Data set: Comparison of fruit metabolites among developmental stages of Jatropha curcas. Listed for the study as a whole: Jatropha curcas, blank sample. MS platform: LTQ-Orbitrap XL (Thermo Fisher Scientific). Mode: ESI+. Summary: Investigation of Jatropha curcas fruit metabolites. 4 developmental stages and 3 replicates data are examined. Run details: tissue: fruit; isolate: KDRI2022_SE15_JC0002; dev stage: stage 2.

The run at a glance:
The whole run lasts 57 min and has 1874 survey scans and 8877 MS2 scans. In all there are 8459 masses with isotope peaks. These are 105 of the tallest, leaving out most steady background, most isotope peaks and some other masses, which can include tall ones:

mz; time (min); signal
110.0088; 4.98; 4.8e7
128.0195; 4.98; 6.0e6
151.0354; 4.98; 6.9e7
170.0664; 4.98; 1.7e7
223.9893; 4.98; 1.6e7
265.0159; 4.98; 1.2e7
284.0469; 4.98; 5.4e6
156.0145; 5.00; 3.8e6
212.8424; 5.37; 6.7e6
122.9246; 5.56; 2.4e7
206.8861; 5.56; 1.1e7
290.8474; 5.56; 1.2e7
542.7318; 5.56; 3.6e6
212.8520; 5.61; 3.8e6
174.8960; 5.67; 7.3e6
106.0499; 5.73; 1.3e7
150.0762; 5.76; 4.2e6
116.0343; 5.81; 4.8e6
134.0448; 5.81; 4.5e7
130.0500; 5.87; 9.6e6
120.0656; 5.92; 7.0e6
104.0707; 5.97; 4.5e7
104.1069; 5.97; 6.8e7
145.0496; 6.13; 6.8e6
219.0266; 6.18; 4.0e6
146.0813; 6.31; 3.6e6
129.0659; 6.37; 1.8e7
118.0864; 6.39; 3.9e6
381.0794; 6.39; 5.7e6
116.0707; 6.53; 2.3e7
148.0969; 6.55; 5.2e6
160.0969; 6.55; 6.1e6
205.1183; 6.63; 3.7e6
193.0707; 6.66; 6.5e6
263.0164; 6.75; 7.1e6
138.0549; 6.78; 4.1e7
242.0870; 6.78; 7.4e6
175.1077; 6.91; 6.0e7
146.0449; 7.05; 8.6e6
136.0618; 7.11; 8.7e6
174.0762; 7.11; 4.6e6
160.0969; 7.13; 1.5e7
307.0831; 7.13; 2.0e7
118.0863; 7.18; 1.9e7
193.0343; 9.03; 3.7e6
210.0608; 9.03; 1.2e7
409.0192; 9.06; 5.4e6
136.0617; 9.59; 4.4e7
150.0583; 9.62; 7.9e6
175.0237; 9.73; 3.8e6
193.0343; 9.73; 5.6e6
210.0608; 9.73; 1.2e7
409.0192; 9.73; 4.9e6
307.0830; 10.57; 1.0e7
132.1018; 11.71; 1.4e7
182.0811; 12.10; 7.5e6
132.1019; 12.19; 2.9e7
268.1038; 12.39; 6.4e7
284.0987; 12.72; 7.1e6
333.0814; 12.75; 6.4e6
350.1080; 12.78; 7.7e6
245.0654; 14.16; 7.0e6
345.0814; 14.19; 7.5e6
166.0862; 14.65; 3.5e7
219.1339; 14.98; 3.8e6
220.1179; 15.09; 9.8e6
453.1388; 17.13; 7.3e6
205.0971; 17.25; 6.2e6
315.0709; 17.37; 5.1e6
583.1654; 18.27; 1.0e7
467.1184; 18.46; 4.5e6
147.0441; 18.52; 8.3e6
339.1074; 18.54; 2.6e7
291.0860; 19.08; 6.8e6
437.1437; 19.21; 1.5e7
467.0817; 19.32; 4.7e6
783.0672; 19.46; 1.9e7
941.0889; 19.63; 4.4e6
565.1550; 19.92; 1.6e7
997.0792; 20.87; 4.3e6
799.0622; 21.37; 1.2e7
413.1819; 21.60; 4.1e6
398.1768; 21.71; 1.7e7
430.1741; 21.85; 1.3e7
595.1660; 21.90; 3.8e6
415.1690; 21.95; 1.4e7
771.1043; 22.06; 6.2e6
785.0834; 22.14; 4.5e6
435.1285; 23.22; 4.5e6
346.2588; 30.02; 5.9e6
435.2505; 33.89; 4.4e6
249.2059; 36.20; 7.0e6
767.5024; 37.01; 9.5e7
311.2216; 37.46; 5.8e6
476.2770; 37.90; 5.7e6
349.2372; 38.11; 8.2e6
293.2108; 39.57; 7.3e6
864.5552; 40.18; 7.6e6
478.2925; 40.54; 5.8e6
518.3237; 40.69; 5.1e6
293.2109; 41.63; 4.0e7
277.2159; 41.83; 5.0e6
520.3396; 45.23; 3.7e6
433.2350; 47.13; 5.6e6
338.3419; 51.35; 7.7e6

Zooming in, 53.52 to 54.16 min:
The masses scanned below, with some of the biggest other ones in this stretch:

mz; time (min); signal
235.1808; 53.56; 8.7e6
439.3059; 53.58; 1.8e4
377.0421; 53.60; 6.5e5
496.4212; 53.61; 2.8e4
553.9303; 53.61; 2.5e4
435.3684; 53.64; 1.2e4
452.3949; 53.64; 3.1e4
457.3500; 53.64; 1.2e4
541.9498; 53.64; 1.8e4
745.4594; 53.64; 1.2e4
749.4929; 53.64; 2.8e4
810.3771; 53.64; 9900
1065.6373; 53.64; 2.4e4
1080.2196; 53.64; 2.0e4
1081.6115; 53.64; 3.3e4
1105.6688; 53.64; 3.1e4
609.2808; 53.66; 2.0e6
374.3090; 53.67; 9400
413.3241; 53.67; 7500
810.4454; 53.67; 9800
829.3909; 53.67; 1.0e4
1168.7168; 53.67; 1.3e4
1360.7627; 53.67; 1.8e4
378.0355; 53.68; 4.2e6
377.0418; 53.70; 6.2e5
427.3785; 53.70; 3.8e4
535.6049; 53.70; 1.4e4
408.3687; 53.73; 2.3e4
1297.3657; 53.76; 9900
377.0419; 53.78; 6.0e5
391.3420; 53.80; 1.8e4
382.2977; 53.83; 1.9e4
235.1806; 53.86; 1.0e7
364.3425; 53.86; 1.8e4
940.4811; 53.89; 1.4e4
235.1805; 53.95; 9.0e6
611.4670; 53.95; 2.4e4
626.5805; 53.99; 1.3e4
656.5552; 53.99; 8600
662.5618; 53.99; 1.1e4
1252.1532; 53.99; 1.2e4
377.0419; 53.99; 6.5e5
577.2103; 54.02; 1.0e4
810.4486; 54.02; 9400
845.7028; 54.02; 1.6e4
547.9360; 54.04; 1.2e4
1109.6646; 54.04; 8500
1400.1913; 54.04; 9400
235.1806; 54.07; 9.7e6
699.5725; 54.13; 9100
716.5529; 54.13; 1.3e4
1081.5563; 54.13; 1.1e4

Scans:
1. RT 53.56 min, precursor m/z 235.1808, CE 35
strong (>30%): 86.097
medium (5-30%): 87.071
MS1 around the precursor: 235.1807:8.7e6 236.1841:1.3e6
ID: Tentative composition C14H23N2O+.
Annotated peaks: m/z 86.097 C5H12N+

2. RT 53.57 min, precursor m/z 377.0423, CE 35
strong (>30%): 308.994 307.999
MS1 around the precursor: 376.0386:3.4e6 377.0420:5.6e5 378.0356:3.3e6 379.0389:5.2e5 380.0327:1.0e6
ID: Likely inorganic or metal-containing ion. A better scan would help confirm this.

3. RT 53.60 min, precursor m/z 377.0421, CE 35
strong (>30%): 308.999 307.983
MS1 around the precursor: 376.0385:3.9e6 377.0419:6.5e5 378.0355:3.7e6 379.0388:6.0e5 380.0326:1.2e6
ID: Likely inorganic or metal-containing ion. A better scan would help confirm this.

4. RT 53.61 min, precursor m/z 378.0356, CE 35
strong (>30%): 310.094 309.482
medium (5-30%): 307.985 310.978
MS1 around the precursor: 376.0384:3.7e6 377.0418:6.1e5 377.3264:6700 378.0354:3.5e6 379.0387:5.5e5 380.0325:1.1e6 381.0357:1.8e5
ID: Likely inorganic or metal-containing ion. A better scan would help confirm this.

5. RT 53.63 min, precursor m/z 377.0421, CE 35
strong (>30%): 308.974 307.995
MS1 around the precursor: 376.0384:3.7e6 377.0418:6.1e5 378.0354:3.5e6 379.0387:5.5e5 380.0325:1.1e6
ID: Likely inorganic or metal-containing ion. A better scan would help confirm this.

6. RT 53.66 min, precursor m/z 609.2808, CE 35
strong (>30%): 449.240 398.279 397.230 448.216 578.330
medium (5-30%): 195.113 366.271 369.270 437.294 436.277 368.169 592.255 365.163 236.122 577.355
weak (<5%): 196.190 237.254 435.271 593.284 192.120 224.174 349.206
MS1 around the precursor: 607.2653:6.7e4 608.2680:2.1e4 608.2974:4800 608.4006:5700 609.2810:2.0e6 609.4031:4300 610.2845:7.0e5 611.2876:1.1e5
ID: [M+H]+ of C33H40N2O9; best candidate, uncertain: Reserpine, COC(=O)C1C2CC3c4[nH]c5cc(OC)ccc5c4CCN3CC2CC(OC(=O)c2cc(OC)c(OC)c(OC)c2)C1OC. A better scan would help confirm this.
Candidates for C33H40N2O9 [M+H]+, with the chance of each: Reserpine, COC(=O)C1C2CC3c4[nH]c5cc(OC)ccc5c4CCN3CC2CC(OC(=O)c2cc(OC)c(OC)c(OC)c2)C1OC, p=52%; Methoserpidine, COC(=O)C1C2CC3c4[nH]c5ccc(OC)cc5c4CCN3CC2CC(OC(=O)c2cc(OC)c(OC)c(OC)c2)C1OC, p=8%; not listed, p=40%
Annotated peaks: m/z 592.255 C33H38NO9+; m/z 368.169 C18H26NO7+; m/z 195.113 C10H15N2O2+

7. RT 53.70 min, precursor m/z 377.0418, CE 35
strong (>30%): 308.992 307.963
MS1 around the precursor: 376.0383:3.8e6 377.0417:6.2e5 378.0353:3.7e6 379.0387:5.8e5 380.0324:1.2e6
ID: Likely inorganic or metal-containing ion. A better scan would help confirm this.

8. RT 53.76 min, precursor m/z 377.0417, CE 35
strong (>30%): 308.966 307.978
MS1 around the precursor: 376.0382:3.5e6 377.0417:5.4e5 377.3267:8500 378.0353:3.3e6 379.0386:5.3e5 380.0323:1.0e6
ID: Likely inorganic or metal-containing ion. A better scan would help confirm this.

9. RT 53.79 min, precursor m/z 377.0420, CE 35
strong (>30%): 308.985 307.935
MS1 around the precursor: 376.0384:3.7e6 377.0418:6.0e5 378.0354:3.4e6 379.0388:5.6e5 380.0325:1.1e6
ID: Likely inorganic or metal-containing ion. A better scan would help confirm this.

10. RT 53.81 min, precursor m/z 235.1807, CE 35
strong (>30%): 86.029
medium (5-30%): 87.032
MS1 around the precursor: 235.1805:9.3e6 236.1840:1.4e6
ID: Tentative composition C14H23N2O+. Much of the strong signal is not assigned to this ion.

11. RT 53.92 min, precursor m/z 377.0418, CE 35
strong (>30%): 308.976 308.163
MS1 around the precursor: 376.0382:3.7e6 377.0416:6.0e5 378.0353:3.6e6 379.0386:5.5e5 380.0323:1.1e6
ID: Likely inorganic or metal-containing ion. A better scan would help confirm this.

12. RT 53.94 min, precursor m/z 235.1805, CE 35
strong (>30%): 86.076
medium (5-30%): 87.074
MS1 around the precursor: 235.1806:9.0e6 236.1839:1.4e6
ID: Tentative composition C14H23N2O+. Much of the strong signal is not assigned to this ion.

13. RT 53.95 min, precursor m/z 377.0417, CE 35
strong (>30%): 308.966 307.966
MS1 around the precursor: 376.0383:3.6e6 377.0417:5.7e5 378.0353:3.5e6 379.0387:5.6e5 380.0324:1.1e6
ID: Likely inorganic or metal-containing ion. A better scan would help confirm this.

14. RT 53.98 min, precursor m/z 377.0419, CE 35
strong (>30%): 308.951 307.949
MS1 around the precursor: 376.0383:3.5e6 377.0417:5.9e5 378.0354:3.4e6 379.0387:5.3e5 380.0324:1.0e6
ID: Likely inorganic or metal-containing ion. A better scan would help confirm this.

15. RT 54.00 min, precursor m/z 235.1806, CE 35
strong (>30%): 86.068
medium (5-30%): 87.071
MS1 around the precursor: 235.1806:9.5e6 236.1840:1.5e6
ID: Tentative composition C14H23N2O+. Much of the strong signal is not assigned to this ion.

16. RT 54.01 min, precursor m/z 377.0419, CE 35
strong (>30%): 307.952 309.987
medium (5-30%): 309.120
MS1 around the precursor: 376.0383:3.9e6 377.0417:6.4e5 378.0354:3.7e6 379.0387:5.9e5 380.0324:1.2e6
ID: Likely inorganic or metal-containing ion. A better scan would help confirm this.

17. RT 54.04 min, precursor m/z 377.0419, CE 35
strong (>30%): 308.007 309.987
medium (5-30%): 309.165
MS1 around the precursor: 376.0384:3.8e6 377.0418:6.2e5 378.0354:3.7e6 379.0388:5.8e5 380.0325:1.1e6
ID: Likely inorganic or metal-containing ion. A better scan would help confirm this.

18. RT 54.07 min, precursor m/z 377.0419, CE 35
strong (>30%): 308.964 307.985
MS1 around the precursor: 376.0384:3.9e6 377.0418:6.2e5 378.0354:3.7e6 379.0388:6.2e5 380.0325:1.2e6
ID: Likely inorganic or metal-containing ion. A better scan would help confirm this.

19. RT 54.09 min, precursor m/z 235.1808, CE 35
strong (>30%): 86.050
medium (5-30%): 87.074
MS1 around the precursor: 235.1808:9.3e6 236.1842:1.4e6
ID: Tentative composition C14H23N2O+. Much of the strong signal is not assigned to this ion.

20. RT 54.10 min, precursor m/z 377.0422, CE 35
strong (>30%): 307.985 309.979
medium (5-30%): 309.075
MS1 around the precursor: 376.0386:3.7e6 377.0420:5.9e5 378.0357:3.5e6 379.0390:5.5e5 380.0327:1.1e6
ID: Likely inorganic or metal-containing ion. A better scan would help confirm this.

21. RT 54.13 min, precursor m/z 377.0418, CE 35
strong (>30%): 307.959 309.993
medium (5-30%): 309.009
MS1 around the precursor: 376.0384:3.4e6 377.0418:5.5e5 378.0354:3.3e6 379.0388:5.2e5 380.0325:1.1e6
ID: Likely inorganic or metal-containing ion. A better scan would help confirm this.

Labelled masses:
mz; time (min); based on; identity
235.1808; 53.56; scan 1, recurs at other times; tentatively C14H23N2O+ (perhaps background, or a peak's tail)
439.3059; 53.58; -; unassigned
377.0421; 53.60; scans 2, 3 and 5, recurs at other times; probably an inorganic or metal-containing ion (perhaps background, or a peak's tail)
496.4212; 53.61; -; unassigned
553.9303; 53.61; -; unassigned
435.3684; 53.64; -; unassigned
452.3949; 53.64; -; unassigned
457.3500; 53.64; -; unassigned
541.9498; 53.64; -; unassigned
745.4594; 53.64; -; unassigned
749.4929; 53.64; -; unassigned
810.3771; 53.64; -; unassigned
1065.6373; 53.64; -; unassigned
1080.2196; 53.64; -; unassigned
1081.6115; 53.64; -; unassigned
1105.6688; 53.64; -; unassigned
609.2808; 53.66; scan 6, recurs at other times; tentatively Reserpine, C33H40N2O9 [M+H]+, often an added standard (perhaps background, or a peak's tail)
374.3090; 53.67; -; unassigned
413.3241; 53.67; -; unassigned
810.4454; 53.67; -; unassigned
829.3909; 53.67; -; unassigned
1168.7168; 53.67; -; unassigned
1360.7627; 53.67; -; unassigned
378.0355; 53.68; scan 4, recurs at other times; probably an inorganic or metal-containing ion (perhaps background, or a peak's tail)
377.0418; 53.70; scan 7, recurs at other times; probably an inorganic or metal-containing ion (perhaps background, or a peak's tail)
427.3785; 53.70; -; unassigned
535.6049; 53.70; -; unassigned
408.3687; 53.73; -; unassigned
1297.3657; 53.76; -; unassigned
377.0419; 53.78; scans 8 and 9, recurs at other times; probably an inorganic or metal-containing ion (perhaps background, or a peak's tail)
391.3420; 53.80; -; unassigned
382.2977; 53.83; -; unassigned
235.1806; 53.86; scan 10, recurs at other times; tentatively C14H23N2O+ (the spectrum may be mixed) (perhaps background, or a peak's tail)
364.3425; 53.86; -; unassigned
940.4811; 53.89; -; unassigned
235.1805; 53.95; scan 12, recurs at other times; tentatively C14H23N2O+ (the spectrum may be mixed) (perhaps background, or a peak's tail)
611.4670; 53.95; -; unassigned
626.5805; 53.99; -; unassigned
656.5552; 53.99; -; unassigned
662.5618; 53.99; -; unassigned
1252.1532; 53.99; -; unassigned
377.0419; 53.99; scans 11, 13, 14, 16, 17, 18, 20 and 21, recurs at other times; probably an inorganic or metal-containing ion (perhaps background, or a peak's tail)
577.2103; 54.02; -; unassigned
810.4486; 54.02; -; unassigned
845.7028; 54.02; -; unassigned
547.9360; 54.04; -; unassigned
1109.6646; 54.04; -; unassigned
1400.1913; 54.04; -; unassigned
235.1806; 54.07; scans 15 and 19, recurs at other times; tentatively C14H23N2O+ (the spectrum may be mixed) (perhaps background, or a peak's tail)
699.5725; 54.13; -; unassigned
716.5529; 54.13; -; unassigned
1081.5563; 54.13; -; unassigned